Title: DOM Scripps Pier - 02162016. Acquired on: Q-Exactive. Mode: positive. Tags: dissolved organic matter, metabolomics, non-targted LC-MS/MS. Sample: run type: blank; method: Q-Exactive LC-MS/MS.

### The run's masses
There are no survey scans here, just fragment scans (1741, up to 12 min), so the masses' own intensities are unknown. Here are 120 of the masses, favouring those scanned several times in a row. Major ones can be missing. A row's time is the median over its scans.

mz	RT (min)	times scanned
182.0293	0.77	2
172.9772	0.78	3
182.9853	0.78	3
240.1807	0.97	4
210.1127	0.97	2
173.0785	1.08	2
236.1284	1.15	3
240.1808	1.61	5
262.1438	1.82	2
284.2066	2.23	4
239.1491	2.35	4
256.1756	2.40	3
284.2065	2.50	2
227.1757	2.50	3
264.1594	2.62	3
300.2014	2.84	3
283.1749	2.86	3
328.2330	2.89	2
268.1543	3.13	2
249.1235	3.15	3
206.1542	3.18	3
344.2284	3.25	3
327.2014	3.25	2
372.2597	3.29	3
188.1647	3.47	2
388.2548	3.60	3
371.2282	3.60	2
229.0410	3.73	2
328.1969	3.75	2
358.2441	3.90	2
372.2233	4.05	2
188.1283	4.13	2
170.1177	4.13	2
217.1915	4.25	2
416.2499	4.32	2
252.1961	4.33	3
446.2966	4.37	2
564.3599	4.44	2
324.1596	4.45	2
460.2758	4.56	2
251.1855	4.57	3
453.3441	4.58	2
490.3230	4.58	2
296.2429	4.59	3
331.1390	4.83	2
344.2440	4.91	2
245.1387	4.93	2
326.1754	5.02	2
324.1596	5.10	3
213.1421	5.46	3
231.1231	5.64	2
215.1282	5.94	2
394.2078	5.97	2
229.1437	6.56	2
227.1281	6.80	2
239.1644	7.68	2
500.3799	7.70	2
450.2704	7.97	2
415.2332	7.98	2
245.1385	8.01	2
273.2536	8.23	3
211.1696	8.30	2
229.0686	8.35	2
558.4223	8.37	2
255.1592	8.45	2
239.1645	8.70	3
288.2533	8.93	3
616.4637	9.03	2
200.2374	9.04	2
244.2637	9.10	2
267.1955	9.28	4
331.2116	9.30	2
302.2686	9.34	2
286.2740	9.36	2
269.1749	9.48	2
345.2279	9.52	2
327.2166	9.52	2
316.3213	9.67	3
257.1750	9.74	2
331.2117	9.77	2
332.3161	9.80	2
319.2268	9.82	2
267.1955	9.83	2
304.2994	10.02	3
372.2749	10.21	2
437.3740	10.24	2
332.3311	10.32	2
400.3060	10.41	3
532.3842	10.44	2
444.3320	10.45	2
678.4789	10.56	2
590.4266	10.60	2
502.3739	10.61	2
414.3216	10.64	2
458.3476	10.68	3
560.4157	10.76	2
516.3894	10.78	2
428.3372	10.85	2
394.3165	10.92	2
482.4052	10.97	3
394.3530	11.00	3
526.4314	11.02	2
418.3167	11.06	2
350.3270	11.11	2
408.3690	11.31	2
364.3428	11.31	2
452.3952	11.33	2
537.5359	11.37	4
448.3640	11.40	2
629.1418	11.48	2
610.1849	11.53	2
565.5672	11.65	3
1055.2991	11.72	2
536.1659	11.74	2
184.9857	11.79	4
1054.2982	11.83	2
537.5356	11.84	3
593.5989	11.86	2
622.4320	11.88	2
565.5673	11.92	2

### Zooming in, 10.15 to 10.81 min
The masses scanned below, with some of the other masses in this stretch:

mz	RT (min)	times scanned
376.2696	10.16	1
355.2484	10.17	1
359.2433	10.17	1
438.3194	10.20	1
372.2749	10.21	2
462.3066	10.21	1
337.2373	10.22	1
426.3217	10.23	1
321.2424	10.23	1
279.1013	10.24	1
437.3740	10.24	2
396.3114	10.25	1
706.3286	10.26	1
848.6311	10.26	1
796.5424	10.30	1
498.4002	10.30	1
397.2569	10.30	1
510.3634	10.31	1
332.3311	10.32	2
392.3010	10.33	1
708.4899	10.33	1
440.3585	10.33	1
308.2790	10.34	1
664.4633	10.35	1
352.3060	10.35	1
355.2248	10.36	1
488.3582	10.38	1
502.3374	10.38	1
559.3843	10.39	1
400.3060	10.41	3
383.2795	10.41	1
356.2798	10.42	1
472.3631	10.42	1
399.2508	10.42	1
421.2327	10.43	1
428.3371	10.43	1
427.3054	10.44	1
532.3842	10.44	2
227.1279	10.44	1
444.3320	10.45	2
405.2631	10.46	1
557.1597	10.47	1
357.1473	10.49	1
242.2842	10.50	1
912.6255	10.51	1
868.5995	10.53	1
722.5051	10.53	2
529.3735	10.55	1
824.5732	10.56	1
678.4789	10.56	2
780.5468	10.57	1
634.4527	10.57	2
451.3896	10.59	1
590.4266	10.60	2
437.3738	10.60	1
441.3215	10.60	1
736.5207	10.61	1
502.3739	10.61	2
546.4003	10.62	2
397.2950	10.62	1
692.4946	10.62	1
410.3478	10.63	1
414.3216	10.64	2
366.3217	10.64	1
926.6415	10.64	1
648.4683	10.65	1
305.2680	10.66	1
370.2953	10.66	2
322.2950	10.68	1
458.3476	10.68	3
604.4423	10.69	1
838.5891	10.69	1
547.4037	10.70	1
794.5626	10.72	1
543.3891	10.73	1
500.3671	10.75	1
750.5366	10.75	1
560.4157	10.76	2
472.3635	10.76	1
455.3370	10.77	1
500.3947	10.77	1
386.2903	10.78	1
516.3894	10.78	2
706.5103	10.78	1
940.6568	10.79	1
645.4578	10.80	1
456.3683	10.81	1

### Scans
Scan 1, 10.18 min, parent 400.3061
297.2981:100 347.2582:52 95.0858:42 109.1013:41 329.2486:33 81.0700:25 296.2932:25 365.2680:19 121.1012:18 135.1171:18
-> Ion formula probably C22H42NO5+. This ion alone may not settle the call. Confidence 0.88.
Annotated peaks: 365.2680 C22H37O4+ (H2O + NH3 lost); 347.2582 C22H35O3+ (2 H2O + NH3 lost); 329.2486 C22H33O2+; 135.1171 C10H15+; 121.1012 C9H13+; 109.1013 C8H13+; 95.0858 C7H11+; 81.0700 C6H9+

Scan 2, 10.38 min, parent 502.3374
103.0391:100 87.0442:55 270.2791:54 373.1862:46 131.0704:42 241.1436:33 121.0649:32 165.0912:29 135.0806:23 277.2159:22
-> Composition C26H48NO8+; not identified further. Confidence 0.99.
Annotated peaks: 373.1862 C18H29O8+; 277.2159 C18H29O2+; 270.2791 C17H36NO+; 241.1436 C13H21O4+; 165.0912 C10H13O2+; 135.0806 C9H11O+; 131.0704 C6H11O3+; 121.0649 C8H9O+; 103.0391 C4H7O3+; 87.0442 C4H7O2+

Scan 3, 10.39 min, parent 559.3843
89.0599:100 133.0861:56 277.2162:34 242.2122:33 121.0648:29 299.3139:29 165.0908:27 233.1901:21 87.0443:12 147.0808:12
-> Tentatively Anapoe-X-114, CC(C)(C)CC(C)(C)c1ccc(OCCOCCOCCOCCOCCOCCOCCOCCO)cc1 (C30H54O9, [M+H]+). Confidence 0.63. Class: Benzene and substituted derivatives.
Annotated peaks: 277.2162 C18H29O2+; 233.1901 C16H25O+; 165.0908 C10H13O2+; 147.0808 C10H11O+; 133.0861 C6H13O3+; 121.0648 C8H9O+; 89.0599 C4H9O2+; 87.0443 C4H7O2+
Candidates for C30H54O9 [M+H]+, with the chance of each: Anapoe-X-114, CC(C)(C)CC(C)(C)c1ccc(OCCOCCOCCOCCOCCOCCOCCOCCO)cc1 (63%); none of these (37%)

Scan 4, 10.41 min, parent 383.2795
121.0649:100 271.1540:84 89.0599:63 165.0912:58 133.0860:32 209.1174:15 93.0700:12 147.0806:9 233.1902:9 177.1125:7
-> Composition C22H39O5+; not identified further. Confidence 1.00. Class: Benzene and substituted derivatives. May be an in-source fragment.
Annotated peaks: 271.1540 C14H23O5+; 233.1902 C16H25O+; 209.1174 C12H17O3+; 165.0912 C10H13O2+; 147.0806 C10H11O+; 121.0649 C8H9O+; 93.0700 C7H9+

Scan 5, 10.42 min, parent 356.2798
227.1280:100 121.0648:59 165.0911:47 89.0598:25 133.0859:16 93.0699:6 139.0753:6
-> Composition C20H38NO4+; not identified further. Confidence 1.00.
Annotated peaks: 227.1280 C12H19O4+; 165.0911 C10H13O2+; 139.0753 C8H11O2+; 121.0648 C8H9O+; 93.0699 C7H9+

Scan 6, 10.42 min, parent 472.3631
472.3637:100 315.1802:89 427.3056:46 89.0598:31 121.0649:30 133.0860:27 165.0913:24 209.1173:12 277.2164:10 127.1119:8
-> Likely formula C26H46O6 ([M+NH4]+, ion C26H50NO6+). Confidence 0.84. Class: Benzene and substituted derivatives.
Annotated peaks: 472.3637 C26H50NO6+ (precursor); 427.3056 C24H43O6+ (C2H7N lost); 315.1802 C16H27O6+; 209.1173 C12H17O3+; 165.0913 C10H13O2+; 127.1119 C8H15O+; 121.0649 C8H9O+
Candidates for C26H46O6 [M+NH4]+, with the chance of each: CCOCCOCCOCCOCCOCCOc1ccc(C(C)(C)CC(C)(C)C)cc1 (12%); CCCCCCCC(C)(C)c1ccc(OCCOCCOCCOCCOCCO)cc1 (in silico) (3%); none of these (85%)

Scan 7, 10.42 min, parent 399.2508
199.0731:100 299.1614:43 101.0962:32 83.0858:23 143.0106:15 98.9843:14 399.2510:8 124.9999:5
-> Level 2: Tri(butoxyethyl)phosphate | C18H39O7P | [M+H]+ | CCCCOCCOP(=O)(OCCOCCCC)OCCOCCCC Stereochemistry is not determined.
Annotated peaks: 399.2510 C18H40O7P+ (precursor); 299.1614 C12H28O6P+ (piece *OP(=O)(OCCOCCCC)OCCOCCCC); 199.0731 C6H16O5P+; 143.0106 C2H8O5P+; 124.9999 C2H6O4P+; 101.0962 C6H13O+ (piece *CCOCCCC); 98.9843 H4O4P+; 83.0858 C6H11+

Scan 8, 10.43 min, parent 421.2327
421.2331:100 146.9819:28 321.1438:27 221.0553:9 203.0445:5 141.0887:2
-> Appears at about the same time as scan 7, and the two masses fit one molecule, C18H39O7P, as [M+H]+ there and [M+Na]+ here. That would make the ion C18H39NaO7P+.
Annotated peaks: 421.2331 C18H39NaO7P+ (precursor); 321.1438 C12H27NaO6P+; 221.0553 C6H15NaO5P+; 203.0445 C6H13NaO4P+; 146.9819 C2H5NaO4P+; 141.0887 C6H14NaO2+
Candidates for C18H39O7P [M+Na]+, with the chance of each: Tri(butoxyethyl)phosphate, CCCCOCCOP(=O)(OCCOCCCC)OCCOCCCC (17%); none of these (83%)

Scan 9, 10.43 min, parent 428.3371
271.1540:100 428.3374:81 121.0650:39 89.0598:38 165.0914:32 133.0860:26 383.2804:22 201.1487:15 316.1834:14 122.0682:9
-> Likely formula C24H42O5 ([M+NH4]+, ion C24H46NO5+). Confidence 0.93.
Annotated peaks: 428.3374 C24H46NO5+ (precursor); 383.2804 C22H39O5+ (C2H7N lost); 271.1540 C14H23O5+; 201.1487 C11H21O3+; 165.0914 C10H13O2+; 121.0650 C8H9O+

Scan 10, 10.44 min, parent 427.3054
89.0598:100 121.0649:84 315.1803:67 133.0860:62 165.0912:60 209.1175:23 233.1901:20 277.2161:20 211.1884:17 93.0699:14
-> Tentatively CC(C)(C)CC(C)(C)c1ccc(OCCOCCOCCOCCOCCO)cc1 (C24H42O6, [M+H]+). Confidence 0.70.
Annotated peaks: 315.1803 C16H27O6+; 277.2161 C18H29O2+; 233.1901 C16H25O+; 209.1175 C12H17O3+; 165.0912 C10H13O2+; 121.0649 C8H9O+; 93.0699 C7H9+
Candidates for C24H42O6 [M+H]+, with the chance of each: CC(C)(C)CC(C)(C)c1ccc(OCCOCCOCCOCCOCCO)cc1 (70%); none of these (30%)

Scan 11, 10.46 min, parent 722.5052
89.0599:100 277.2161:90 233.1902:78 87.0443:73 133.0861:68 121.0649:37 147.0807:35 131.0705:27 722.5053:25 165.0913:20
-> Likely formula C37H68O12 ([M+NH4]+, ion C37H72NO12+). Confidence 0.94.
Annotated peaks: 722.5053 C37H72NO12+ (precursor); 277.2161 C18H29O2+; 233.1902 C16H25O+; 165.0913 C10H13O2+; 147.0807 C10H11O+; 133.0861 C6H13O3+; 131.0705 C6H11O3+; 121.0649 C8H9O+; 89.0599 C4H9O2+; 87.0443 C4H7O2+
Candidates for C37H68O12 [M+NH4]+, with the chance of each: CCCCCCCCc1ccc(OCCOCCOCCOCCOCCOCCOCCOCCOCCOCCOCCOC)cc1 (10%); CCCCCCCCCc1ccc(OCCOCCOCCOCCOCCOCCOCCOCCOCCOCCOCCO)cc1 (8%); none of these (82%)

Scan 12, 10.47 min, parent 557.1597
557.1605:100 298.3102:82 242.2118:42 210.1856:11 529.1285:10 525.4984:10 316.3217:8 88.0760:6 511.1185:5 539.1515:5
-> Mass differences fit C2H4 to 529.1285. Small ions: 88.0760 C4H10NO+.

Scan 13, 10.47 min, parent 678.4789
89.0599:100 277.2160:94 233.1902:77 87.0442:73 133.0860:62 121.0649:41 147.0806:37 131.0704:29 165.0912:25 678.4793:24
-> Likely formula C35H64O11 ([M+NH4]+, ion C35H68NO11+). Confidence 0.94.
Annotated peaks: 678.4793 C35H68NO11+ (precursor); 277.2160 C18H29O2+; 233.1902 C16H25O+; 165.0912 C10H13O2+; 147.0806 C10H11O+; 133.0860 C6H13O3+; 131.0704 C6H11O3+; 121.0649 C8H9O+; 89.0599 C4H9O2+; 87.0442 C4H7O2+
Candidates for C35H64O11 [M+NH4]+, with the chance of each: CCCCCCCCc1ccc(OCCOCCOCCOCCOCCOCCOCCOCCOCCOCCOC)cc1 (8%); CCCCCCCCCc1ccc(OCCOCCOCCOCCOCCOCCOCCOCCOCCOCCO)cc1 (6%); COCCOCCOCCOCCOCCOCCOCCOCCOCCOCCOc1ccc(C(C)(C)CC(C)(C)C)cc1 (in silico) (3%); none of these (83%)

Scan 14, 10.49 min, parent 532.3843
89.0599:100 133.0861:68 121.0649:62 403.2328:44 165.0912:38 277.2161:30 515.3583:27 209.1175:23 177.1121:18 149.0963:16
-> Likely CC(C)(C)CC(C)(C)c1ccc(OCCOCCOCCOCCOCCOCCOCCO)cc1 (C28H50O8, [M+NH4]+). Confidence 0.76.
Annotated peaks: 515.3583 C28H51O8+ (NH3 lost); 403.2328 C20H35O8+ (piece *c1ccc(OCCOCCOCCOCCOCCOCCOCCO)cc1); 277.2161 C18H29O2+ (piece *CCOCCOc1ccc(C(C)(C)CC(C)(C)C)cc1); 209.1175 C12H17O3+; 165.0912 C10H13O2+; 149.0963 C10H13O+; 121.0649 C8H9O+
Candidates for C28H50O8 [M+NH4]+, with the chance of each: CC(C)(C)CC(C)(C)c1ccc(OCCOCCOCCOCCOCCOCCOCCO)cc1 (76%); none of these (24%)

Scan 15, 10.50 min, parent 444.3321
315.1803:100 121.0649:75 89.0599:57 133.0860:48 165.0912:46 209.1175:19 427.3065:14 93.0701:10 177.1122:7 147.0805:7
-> Comes out with scan 10, and the two masses fit one molecule, C24H42O6, as [M+H]+ there and [M+NH4]+ here. Likely CC(C)(C)CC(C)(C)c1ccc(OCCOCCOCCOCCOCCO)cc1 (C24H42O6, [M+NH4]+). Confidence 0.75.
Annotated peaks: 427.3065 C24H43O6+ (NH3 lost); 315.1803 C16H27O6+ (piece *c1ccc(OCCOCCOCCOCCOCCO)cc1); 209.1175 C12H17O3+; 165.0912 C10H13O2+; 147.0805 C10H11O+; 121.0649 C8H9O+; 93.0701 C7H9+
Candidates for C24H42O6 [M+NH4]+, with the chance of each: CC(C)(C)CC(C)(C)c1ccc(OCCOCCOCCOCCOCCO)cc1 (75%); none of these (25%)

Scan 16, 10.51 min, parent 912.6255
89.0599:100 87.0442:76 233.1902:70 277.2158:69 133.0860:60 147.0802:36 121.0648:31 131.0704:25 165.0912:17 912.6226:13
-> Likely formula C46H86O16 ([M+NH4]+, ion C46H90NO16+). Confidence 0.81.
Annotated peaks: 912.6226 C46H90NO16+ (precursor); 277.2158 C18H29O2+; 233.1902 C16H25O+; 165.0912 C10H13O2+; 147.0802 C10H11O+; 133.0860 C6H13O3+; 131.0704 C6H11O3+; 121.0648 C8H9O+; 89.0599 C4H9O2+; 87.0442 C4H7O2+
Candidates for C46H86O16 [M+NH4]+, with the chance of each: CCCCCCCCCCc1ccc(OCCOCCOCCOCCOCCOCCOCCOCCOCCOCCOCCOCCOCCOCCOCCO)cc1 (in silico) (7%); CCOCCOCCOCCOCCOCCOCCOCCOCCOCCOCCOCCOCCOCCOCCOCCOc1ccc(C(C)(C)CC(C)(C)C)cc1 (in silico) (6%); CCCCCCCCc1ccc(OCCOCCOCCOCCOCCOCCOCCOCCOCCOCCOCCOCCOCCOCCOCCOCC)cc1 (in silico) (4%); none of these (83%)

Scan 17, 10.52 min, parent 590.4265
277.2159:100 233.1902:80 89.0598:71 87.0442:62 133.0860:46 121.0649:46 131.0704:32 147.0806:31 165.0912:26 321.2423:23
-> Likely formula C31H56O9 ([M+NH4]+, ion C31H60NO9+). Confidence 0.99.
Annotated peaks: 321.2423 C20H33O3+; 277.2159 C18H29O2+; 233.1902 C16H25O+; 165.0912 C10H13O2+; 147.0806 C10H11O+; 131.0704 C6H11O3+; 121.0649 C8H9O+; 87.0442 C4H7O2+

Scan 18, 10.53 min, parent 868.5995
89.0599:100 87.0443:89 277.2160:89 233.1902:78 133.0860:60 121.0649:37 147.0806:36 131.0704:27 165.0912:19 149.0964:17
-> Ion formula probably C44H86NO15+. Confidence 0.73.
Annotated peaks: 277.2160 C18H29O2+; 233.1902 C16H25O+; 165.0912 C10H13O2+; 149.0964 C10H13O+; 147.0806 C10H11O+; 133.0860 C6H13O3+; 131.0704 C6H11O3+; 121.0649 C8H9O+; 89.0599 C4H9O2+; 87.0443 C4H7O2+

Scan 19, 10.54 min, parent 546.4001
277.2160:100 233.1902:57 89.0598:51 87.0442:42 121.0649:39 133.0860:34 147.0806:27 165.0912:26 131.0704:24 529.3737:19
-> Likely formula C29H52O8 ([M+NH4]+, ion C29H56NO8+). Confidence 0.99.
Annotated peaks: 529.3737 C29H53O8+ (NH3 lost); 277.2160 C18H29O2+; 233.1902 C16H25O+; 165.0912 C10H13O2+; 147.0806 C10H11O+; 131.0704 C6H11O3+; 121.0649 C8H9O+; 87.0442 C4H7O2+

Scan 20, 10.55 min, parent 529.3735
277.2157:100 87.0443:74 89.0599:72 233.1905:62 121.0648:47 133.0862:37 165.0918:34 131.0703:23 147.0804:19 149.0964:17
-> Elutes with scan 19, and the two masses fit one molecule, C29H52O8, as [M+NH4]+ there and [M+H]+ here. That would make the ion C29H53O8+.
Annotated peaks: 277.2157 C18H29O2+; 233.1905 C16H25O+; 165.0918 C10H13O2+; 149.0964 C10H13O+; 147.0804 C10H11O+; 131.0703 C6H11O3+; 121.0648 C8H9O+; 87.0443 C4H7O2+

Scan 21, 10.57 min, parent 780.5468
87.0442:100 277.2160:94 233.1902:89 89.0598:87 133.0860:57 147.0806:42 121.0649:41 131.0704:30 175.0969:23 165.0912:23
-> Likely formula C40H74O13 ([M+NH4]+, ion C40H78NO13+). Confidence 0.91.
Annotated peaks: 277.2160 C18H29O2+; 233.1902 C16H25O+; 175.0969 C8H15O4+; 165.0912 C10H13O2+; 147.0806 C10H11O+; 133.0860 C6H13O3+; 131.0704 C6H11O3+; 121.0649 C8H9O+; 89.0598 C4H9O2+; 87.0442 C4H7O2+

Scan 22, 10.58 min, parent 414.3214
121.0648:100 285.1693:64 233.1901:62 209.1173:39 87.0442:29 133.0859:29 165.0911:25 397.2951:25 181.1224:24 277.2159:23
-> Likely formula C23H40O5 ([M+NH4]+, ion C23H44NO5+). Confidence 1.00.
Annotated peaks: 397.2951 C23H41O5+ (NH3 lost); 285.1693 C15H25O5+; 209.1173 C12H17O3+; 181.1224 C11H17O2+; 165.0911 C10H13O2+; 121.0648 C8H9O+; 87.0442 C4H7O2+

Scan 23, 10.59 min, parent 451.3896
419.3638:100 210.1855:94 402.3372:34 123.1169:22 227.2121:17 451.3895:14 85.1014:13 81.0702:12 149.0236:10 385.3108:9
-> Composition C27H51N2O3+; not identified further. Confidence 0.97.
Annotated peaks: 451.3895 C27H51N2O3+ (precursor); 419.3638 C26H47N2O2+ (CH4O lost); 402.3372 C26H44NO2+; 227.2121 C13H27N2O+; 210.1855 C13H24NO+; 149.0236 C8H5O3+; 123.1169 C9H15+; 85.1014 C6H13+; 81.0702 C6H9+

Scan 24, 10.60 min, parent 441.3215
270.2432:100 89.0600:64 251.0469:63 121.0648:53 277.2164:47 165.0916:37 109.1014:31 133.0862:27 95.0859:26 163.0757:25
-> Ion formula probably C25H45O6+. This ion alone may not settle the call. Confidence 0.89.
Annotated peaks: 277.2164 C18H29O2+; 165.0916 C10H13O2+; 163.0757 C10H11O2+; 121.0648 C8H9O+; 109.1014 C8H13+; 95.0859 C7H11+

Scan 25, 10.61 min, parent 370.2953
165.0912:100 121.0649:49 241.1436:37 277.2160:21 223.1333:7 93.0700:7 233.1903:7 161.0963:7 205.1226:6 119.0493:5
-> Likely formula C21H36O4 ([M+NH4]+, ion C21H40NO4+). Confidence 0.99.
Annotated peaks: 277.2160 C18H29O2+; 241.1436 C13H21O4+; 165.0912 C10H13O2+; 161.0963 C11H13O+; 121.0649 C8H9O+; 119.0493 C8H7O+; 93.0700 C7H9+

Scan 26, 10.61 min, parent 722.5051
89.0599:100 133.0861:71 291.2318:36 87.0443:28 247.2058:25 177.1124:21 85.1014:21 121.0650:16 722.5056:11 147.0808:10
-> [M+NH4]+ of C37H68O12; a weak lead is CCCCCCCCCc1ccc(OCCOCCOCCOCCOCCOCCOCCOCCOCCOCCOCCO)cc1 or something close to it. Confidence 0.52. Class: Phenol ethers.
Annotated peaks: 722.5056 C37H72NO12+ (precursor); 291.2318 C19H31O2+; 247.2058 C17H27O+; 177.1124 C8H17O4+; 147.0808 C10H11O+; 133.0861 C6H13O3+; 121.0650 C8H9O+; 89.0599 C4H9O2+; 87.0443 C4H7O2+; 85.1014 C6H13+
Candidates for C37H68O12 [M+NH4]+, with the chance of each: CCCCCCCCCc1ccc(OCCOCCOCCOCCOCCOCCOCCOCCOCCOCCOCCO)cc1 (37%); CCCCCCC(C)(C)c1ccc(OCCOCCOCCOCCOCCOCCOCCOCCOCCOCCOCCO)cc1 (11%); CCC(C)CCC(CC)c1ccc(OCCOCCOCCOCCOCCOCCOCCOCCOCCOCCOCCO)cc1 (6%); none of these (46%)

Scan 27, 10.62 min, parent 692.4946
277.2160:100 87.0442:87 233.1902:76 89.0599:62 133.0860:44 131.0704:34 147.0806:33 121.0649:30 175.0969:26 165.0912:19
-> Likely formula C36H66O11 ([M+NH4]+, ion C36H70NO11+). Confidence 0.91.
Annotated peaks: 277.2160 C18H29O2+; 233.1902 C16H25O+; 175.0969 C8H15O4+; 165.0912 C10H13O2+; 147.0806 C10H11O+; 133.0860 C6H13O3+; 131.0704 C6H11O3+; 121.0649 C8H9O+; 89.0599 C4H9O2+; 87.0442 C4H7O2+
Candidates for C36H66O11 [M+NH4]+, with the chance of each: CCCCCCCCCc1ccc(OCCOCCOCCOCCOCCOCCOCCOCCOCCOCCOC)cc1 (10%); none of these (90%)

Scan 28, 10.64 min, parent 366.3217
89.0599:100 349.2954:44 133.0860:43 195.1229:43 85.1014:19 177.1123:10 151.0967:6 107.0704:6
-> Likely formula C19H40O5 ([M+NH4]+, ion C19H44NO5+). Confidence 0.99.
Annotated peaks: 349.2954 C19H41O5+ (NH3 lost); 195.1229 C8H19O5+; 151.0967 C6H15O4+; 107.0704 C4H11O3+; 85.1014 C6H13+
Candidates for C19H40O5 [M+NH4]+, with the chance of each: 2-[2-[2-(2-undecoxyethoxy)ethoxy]ethoxy]ethanol, CCCCCCCCCCCOCCOCCOCCOCCO (49%); none of these (51%)

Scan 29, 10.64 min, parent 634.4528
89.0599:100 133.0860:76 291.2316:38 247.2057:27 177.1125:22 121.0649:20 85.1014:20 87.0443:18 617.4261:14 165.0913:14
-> Nonoxynol-9, C33H60O10, [M+NH4]+, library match (level 2). SMILES O(CCOCCOCCOCCOCCO)CCOCCOCCOCCOc1ccc(CCCCCCCCC)cc1.
Annotated peaks: 617.4261 C33H61O10+ (NH3 lost); 291.2316 C19H31O2+ (piece *CCOCCOc1ccc(CCCCCCCCC)cc1); 247.2057 C17H27O+ (piece *CCOc1ccc(CCCCCCCCC)cc1); 177.1125 C8H17O4+ (piece *CCOCCOCCOCCO); 165.0913 C10H13O2+; 133.0860 C6H13O3+ (piece *CCOCCOCCO); 121.0649 C8H9O+; 89.0599 C4H9O2+ (piece *CCOCCO); 87.0443 C4H7O2+; 85.1014 C6H13+ (piece *CCCCCC)

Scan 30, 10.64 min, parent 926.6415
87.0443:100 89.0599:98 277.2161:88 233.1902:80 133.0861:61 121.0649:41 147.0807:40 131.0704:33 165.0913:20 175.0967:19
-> Small ions: 133.0861 C6H13O3+, 131.0704 C6H11O3+, 121.0649 C8H9O+, 89.0599 C4H9O2+, 87.0443 C4H7O2+. Often a marker: 133.0861 (polyethylene glycol unit), 89.0599 (polyethylene glycol unit); isomers are possible.

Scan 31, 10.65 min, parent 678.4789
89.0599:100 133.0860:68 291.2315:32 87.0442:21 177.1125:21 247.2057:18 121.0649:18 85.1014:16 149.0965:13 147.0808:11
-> [M+NH4]+ of C35H64O11; a weak lead is CCCCCCCCCc1ccc(OCCOCCOCCOCCOCCOCCOCCOCCOCCOCCO)cc1 or something close to it. Confidence 0.52.
Annotated peaks: 291.2315 C19H31O2+; 247.2057 C17H27O+; 177.1125 C8H17O4+; 149.0965 C10H13O+; 147.0808 C10H11O+; 133.0860 C6H13O3+; 121.0649 C8H9O+; 89.0599 C4H9O2+; 87.0442 C4H7O2+; 85.1014 C6H13+
Candidates for C35H64O11 [M+NH4]+, with the chance of each: CCCCCCCCCc1ccc(OCCOCCOCCOCCOCCOCCOCCOCCOCCOCCO)cc1 (18%); CCCCCCC(C)(C)c1ccc(OCCOCCOCCOCCOCCOCCOCCOCCOCCOCCO)cc1 (14%); CC(C)CC(C)CC(C)c1ccc(OCCOCCOCCOCCOCCOCCOCCOCCOCCOCCO)cc1 (6%); none of these (62%)

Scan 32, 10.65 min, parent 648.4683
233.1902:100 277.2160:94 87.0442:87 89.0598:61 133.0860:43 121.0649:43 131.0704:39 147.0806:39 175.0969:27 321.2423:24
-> Likely formula C34H62O10 ([M+NH4]+, ion C34H66NO10+). Confidence 0.92.
Annotated peaks: 321.2423 C20H33O3+; 277.2160 C18H29O2+; 233.1902 C16H25O+; 175.0969 C8H15O4+; 147.0806 C10H11O+; 131.0704 C6H11O3+; 121.0649 C8H9O+; 87.0442 C4H7O2+

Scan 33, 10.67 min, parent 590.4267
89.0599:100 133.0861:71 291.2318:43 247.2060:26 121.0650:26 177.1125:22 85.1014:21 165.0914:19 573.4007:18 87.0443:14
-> [M+NH4]+ of C31H56O9; a weak lead is CCCCCCCCCc1ccc(OCCOCCOCCOCCOCCOCCOCCOCCO)cc1 or something close to it. Confidence 0.52. Class: Phenol ethers.
Annotated peaks: 573.4007 C31H57O9+ (NH3 lost); 291.2318 C19H31O2+; 247.2060 C17H27O+; 165.0914 C10H13O2+; 121.0650 C8H9O+; 87.0443 C4H7O2+; 85.1014 C6H13+
Candidates for C31H56O9 [M+NH4]+, with the chance of each: CCCCCCCCCc1ccc(OCCOCCOCCOCCOCCOCCOCCOCCO)cc1 (30%); CCCCCCC(C)(C)c1ccc(OCCOCCOCCOCCOCCOCCOCCOCCO)cc1 (20%); none of these (50%)

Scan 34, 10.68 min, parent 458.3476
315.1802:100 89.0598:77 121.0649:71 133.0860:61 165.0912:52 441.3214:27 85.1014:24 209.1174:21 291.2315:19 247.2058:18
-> Likely formula C25H44O6 ([M+NH4]+, ion C25H48NO6+). Confidence 1.00.
Annotated peaks: 441.3214 C25H45O6+ (NH3 lost); 315.1802 C16H27O6+; 247.2058 C17H27O+; 209.1174 C12H17O3+; 165.0912 C10H13O2+; 121.0649 C8H9O+; 85.1014 C6H13+
Candidates for C25H44O6 [M+NH4]+, with the chance of each: CCCCCCC(C)(C)c1ccc(OCCOCCOCCOCCOCCO)cc1 (28%); CCCCCCCCCc1ccc(OCCOCCOCCOCCOCCO)cc1 (14%); none of these (58%)

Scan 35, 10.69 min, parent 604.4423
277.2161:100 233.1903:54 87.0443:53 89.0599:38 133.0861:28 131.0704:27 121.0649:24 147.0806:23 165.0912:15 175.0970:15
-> Likely formula C32H58O9 ([M+NH4]+, ion C32H62NO9+). Confidence 0.99.
Annotated peaks: 277.2161 C18H29O2+; 233.1903 C16H25O+; 175.0970 C8H15O4+; 165.0912 C10H13O2+; 147.0806 C10H11O+; 131.0704 C6H11O3+; 121.0649 C8H9O+; 87.0443 C4H7O2+

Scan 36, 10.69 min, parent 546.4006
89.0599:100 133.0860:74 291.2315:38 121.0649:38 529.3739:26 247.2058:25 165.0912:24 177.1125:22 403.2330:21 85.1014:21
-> [M+NH4]+ of C29H52O8; a weak lead is CCCCCCCCCc1ccc(OCCOCCOCCOCCOCCOCCOCCO)cc1 or something close to it. Confidence 0.52. Class: Benzene and substituted derivatives.
Annotated peaks: 529.3739 C29H53O8+ (NH3 lost); 403.2330 C20H35O8+; 291.2315 C19H31O2+; 247.2058 C17H27O+; 165.0912 C10H13O2+; 121.0649 C8H9O+; 85.1014 C6H13+
Candidates for C29H52O8 [M+NH4]+, with the chance of each: CCCCCCCCCc1ccc(OCCOCCOCCOCCOCCOCCOCCO)cc1 (22%); CCCCCCC(C)(C)c1ccc(OCCOCCOCCOCCOCCOCCOCCO)cc1 (18%); none of these (60%)

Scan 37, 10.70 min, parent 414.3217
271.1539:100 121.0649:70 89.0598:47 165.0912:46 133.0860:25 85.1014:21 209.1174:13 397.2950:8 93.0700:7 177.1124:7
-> Likely formula C23H40O5 ([M+NH4]+, ion C23H44NO5+). Confidence 1.00.
Annotated peaks: 397.2950 C23H41O5+ (NH3 lost); 271.1539 C14H23O5+; 209.1174 C12H17O3+; 165.0912 C10H13O2+; 121.0649 C8H9O+; 93.0700 C7H9+; 85.1014 C6H13+

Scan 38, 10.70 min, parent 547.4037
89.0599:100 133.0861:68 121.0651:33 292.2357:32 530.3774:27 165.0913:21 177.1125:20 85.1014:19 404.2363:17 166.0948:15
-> Mass differences fit NH3 to 530.3774. Small ions: 133.0861 C6H13O3+, 121.0651 C8H9O+, 89.0599 C4H9O2+, 85.1014 C6H13+. Often a marker: 133.0861 (polyethylene glycol unit), 89.0599 (polyethylene glycol unit); isomers are possible.

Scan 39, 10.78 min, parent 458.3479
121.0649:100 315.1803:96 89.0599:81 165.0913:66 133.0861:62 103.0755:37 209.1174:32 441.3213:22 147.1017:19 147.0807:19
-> Likely formula C25H44O6 ([M+NH4]+, ion C25H48NO6+). Confidence 0.97. Class: Benzene and substituted derivatives.
Annotated peaks: 441.3213 C25H45O6+ (NH3 lost); 315.1803 C16H27O6+; 209.1174 C12H17O3+; 165.0913 C10H13O2+; 147.1017 C7H15O3+; 147.0807 C10H11O+; 121.0649 C8H9O+; 103.0755 C5H11O2+
Candidates for C25H44O6 [M+NH4]+, with the chance of each: CCCCCCC(C)(C)c1ccc(OCCOCCOCCOCCOCCO)cc1 (28%); CCCCCCCCCc1ccc(OCCOCCOCCOCCOCCO)cc1 (14%); none of these (58%)

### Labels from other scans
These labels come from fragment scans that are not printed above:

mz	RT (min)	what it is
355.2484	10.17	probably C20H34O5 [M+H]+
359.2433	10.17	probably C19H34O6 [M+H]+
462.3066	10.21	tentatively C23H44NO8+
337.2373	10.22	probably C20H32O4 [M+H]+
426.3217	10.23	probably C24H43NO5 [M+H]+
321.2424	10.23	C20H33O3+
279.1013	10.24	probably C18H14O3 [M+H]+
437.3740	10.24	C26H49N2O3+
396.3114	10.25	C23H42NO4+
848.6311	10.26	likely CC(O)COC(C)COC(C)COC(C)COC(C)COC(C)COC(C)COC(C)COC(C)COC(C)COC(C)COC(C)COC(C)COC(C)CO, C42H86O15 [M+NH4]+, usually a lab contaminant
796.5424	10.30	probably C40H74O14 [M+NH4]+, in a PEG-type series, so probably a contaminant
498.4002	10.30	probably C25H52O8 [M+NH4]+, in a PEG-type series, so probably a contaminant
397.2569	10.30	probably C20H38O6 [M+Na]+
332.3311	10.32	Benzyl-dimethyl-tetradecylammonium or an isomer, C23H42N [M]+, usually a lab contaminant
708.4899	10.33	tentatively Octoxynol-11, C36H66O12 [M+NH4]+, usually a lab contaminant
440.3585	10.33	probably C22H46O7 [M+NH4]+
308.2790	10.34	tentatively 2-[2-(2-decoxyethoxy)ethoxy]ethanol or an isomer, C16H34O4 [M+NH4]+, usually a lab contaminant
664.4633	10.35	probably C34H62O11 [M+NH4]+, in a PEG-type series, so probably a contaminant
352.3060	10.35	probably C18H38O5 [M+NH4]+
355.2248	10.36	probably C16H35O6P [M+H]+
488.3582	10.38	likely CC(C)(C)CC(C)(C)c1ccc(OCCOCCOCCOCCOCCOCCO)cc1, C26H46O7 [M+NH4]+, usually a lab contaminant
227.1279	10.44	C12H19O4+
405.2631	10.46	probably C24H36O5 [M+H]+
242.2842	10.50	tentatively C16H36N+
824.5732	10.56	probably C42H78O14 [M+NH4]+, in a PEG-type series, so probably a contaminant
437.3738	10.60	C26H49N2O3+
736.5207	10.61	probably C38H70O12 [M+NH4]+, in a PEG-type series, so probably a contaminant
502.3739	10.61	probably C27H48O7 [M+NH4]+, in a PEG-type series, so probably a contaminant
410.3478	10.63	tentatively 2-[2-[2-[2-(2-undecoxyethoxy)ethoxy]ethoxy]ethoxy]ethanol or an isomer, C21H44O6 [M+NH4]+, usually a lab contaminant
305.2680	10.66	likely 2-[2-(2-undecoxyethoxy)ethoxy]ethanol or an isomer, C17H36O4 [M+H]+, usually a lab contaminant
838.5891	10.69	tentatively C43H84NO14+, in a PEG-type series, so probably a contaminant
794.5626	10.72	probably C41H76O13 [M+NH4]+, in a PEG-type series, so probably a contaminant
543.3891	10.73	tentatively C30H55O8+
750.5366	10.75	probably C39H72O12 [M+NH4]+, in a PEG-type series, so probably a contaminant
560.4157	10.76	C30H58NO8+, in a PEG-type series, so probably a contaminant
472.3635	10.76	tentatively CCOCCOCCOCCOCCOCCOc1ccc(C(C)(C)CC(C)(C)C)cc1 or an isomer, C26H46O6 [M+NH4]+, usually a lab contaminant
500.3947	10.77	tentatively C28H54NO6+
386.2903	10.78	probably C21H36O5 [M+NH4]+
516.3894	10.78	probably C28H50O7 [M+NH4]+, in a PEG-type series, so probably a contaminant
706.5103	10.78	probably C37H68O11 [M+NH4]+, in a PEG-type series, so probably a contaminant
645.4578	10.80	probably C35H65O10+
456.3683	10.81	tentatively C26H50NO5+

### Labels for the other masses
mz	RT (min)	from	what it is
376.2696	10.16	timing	probably [M+NH4]+ of the molecule that gives 359.2433 (C19H34O6)
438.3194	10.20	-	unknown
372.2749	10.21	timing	probably [M+NH4]+ of the molecule that gives 355.2484 (C20H34O5)
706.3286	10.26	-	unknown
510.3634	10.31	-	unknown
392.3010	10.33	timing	probably [M+NH4]+ of the molecule that gives 397.2569 (C20H38O6)
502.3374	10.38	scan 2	C26H48NO8+
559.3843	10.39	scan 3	tentatively Anapoe-X-114, C30H54O9 [M+H]+, usually a lab contaminant
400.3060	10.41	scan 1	tentatively C22H42NO5+, in a PEG-type series, so probably a contaminant
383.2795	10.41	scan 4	C22H39O5+
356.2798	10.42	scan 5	C20H38NO4+, in a PEG-type series, so probably a contaminant
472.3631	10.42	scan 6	probably C26H46O6 [M+NH4]+, in a PEG-type series, so probably a contaminant
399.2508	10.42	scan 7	putatively Tri(butoxyethyl)phosphate, C18H39O7P [M+H]+, usually a lab contaminant
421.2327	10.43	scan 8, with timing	probably [M+Na]+ of the molecule that gives 399.2508 (putatively Tri(butoxyethyl)phosphate), usually a lab contaminant
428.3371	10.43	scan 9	probably C24H42O5 [M+NH4]+, in a PEG-type series, so probably a contaminant
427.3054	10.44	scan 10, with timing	probably [M+H]+ of the molecule that gives 444.3320 (likely CC(C)(C)CC(C)(C)c1ccc(OCCOCCOCCOCCOCCO)cc1), usually a lab contaminant
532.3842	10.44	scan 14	likely CC(C)(C)CC(C)(C)c1ccc(OCCOCCOCCOCCOCCOCCOCCO)cc1, C28H50O8 [M+NH4]+, usually a lab contaminant
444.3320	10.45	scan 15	likely CC(C)(C)CC(C)(C)c1ccc(OCCOCCOCCOCCOCCO)cc1, C24H42O6 [M+NH4]+, usually a lab contaminant
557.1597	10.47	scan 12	unknown
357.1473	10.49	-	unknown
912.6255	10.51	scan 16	probably C46H86O16 [M+NH4]+, in a PEG-type series, so probably a contaminant
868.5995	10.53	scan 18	tentatively C44H86NO15+, in a PEG-type series, so probably a contaminant
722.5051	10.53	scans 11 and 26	tentatively CCCCCCCCCc1ccc(OCCOCCOCCOCCOCCOCCOCCOCCOCCOCCOCCO)cc1 or an isomer, C37H68O12 [M+NH4]+, usually a lab contaminant
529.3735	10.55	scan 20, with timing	probably [M+H]+ of the molecule that gives 546.4003 (tentatively CCCCCCCCCc1ccc(OCCOCCOCCOCCOCCOCCOCCO)cc1 or an isomer), usually a lab contaminant
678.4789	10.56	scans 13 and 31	tentatively CCCCCCCCCc1ccc(OCCOCCOCCOCCOCCOCCOCCOCCOCCOCCO)cc1 or an isomer, C35H64O11 [M+NH4]+, usually a lab contaminant
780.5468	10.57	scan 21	probably C40H74O13 [M+NH4]+, in a PEG-type series, so probably a contaminant
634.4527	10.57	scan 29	putatively Nonoxynol-9, C33H60O10 [M+NH4]+, usually a lab contaminant
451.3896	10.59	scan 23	C27H51N2O3+
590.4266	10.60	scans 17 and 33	tentatively CCCCCCCCCc1ccc(OCCOCCOCCOCCOCCOCCOCCOCCO)cc1 or an isomer, C31H56O9 [M+NH4]+, usually a lab contaminant
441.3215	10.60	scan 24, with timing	probably [M+H]+ of the molecule that gives 458.3476 (C25H44O6), in a PEG-type series, so probably a contaminant
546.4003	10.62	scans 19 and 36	tentatively CCCCCCCCCc1ccc(OCCOCCOCCOCCOCCOCCOCCO)cc1 or an isomer, C29H52O8 [M+NH4]+, usually a lab contaminant
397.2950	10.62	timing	probably [M+H]+ of the molecule that gives 414.3216 (C23H40O5), in a PEG-type series, so probably a contaminant
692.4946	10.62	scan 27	probably C36H66O11 [M+NH4]+, in a PEG-type series, so probably a contaminant
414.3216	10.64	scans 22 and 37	probably C23H40O5 [M+NH4]+, in a PEG-type series, so probably a contaminant
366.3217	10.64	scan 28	probably C19H40O5 [M+NH4]+, in a PEG-type series, so probably a contaminant
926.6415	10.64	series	likely a PEG-type polymer or detergent, in a series with steps of C2H4O
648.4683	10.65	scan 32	probably C34H62O10 [M+NH4]+, in a PEG-type series, so probably a contaminant
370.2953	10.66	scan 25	probably C21H36O4 [M+NH4]+, in a PEG-type series, so probably a contaminant
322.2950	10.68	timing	probably [M+NH4]+ of the molecule that gives 305.2680 (likely 2-[2-(2-undecoxyethoxy)ethoxy]ethanol or an isomer), usually a lab contaminant
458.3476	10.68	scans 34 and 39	probably C25H44O6 [M+NH4]+, in a PEG-type series, so probably a contaminant
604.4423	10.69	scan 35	probably C32H58O9 [M+NH4]+, in a PEG-type series, so probably a contaminant
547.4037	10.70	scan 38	unknown
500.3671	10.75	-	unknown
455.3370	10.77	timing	probably [M+H]+ of the molecule that gives 472.3635 (tentatively CCOCCOCCOCCOCCOCCOc1ccc(C(C)(C)CC(C)(C)C)cc1 or an isomer), usually a lab contaminant
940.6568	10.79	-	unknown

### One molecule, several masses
- At 10.17 min, 2 masses probably come from one molecule, C20H34O5: 355.2484 [M+H]+ and 372.2749 [M+NH4]+.
- At 10.17 min, 2 masses probably come from one molecule, C19H34O6: 359.2433 [M+H]+ and 376.2696 [M+NH4]+.
- At 10.30 min, 2 masses probably come from one molecule, C20H38O6: 397.2569 [M+Na]+ and 392.3010 [M+NH4]+.
- At 10.42 min, 2 masses probably come from one molecule, putatively Tri(butoxyethyl)phosphate (C18H39O7P), usually a lab contaminant: 399.2508 [M+H]+ and 421.2327 [M+Na]+.
- At 10.45 min, 2 masses probably come from one molecule, likely CC(C)(C)CC(C)(C)c1ccc(OCCOCCOCCOCCOCCO)cc1 (C24H42O6), usually a lab contaminant: 444.3320 [M+NH4]+ and 427.3054 [M+H]+.
- At 10.62 min, 2 masses probably come from one molecule, tentatively CCCCCCCCCc1ccc(OCCOCCOCCOCCOCCOCCOCCO)cc1 or an isomer (C29H52O8), usually a lab contaminant: 546.4003 [M+NH4]+ and 529.3735 [M+H]+.
- At 10.64 min, 2 masses probably come from one molecule, C23H40O5, in a PEG-type series, so probably a contaminant: 414.3216 [M+NH4]+ and 397.2950 [M+H]+.
- At 10.66 min, 2 masses probably come from one molecule, likely 2-[2-(2-undecoxyethoxy)ethoxy]ethanol or an isomer (C17H36O4), usually a lab contaminant: 305.2680 [M+H]+ and 322.2950 [M+NH4]+.
- At 10.68 min, 2 masses probably come from one molecule, C25H44O6, in a PEG-type series, so probably a contaminant: 458.3476 [M+NH4]+ and 441.3215 [M+H]+.
- At 10.76 min, 2 masses probably come from one molecule, tentatively CCOCCOCCOCCOCCOCCOc1ccc(C(C)(C)CC(C)(C)C)cc1 or an isomer (C26H46O6), usually a lab contaminant: 472.3635 [M+NH4]+ and 455.3370 [M+H]+.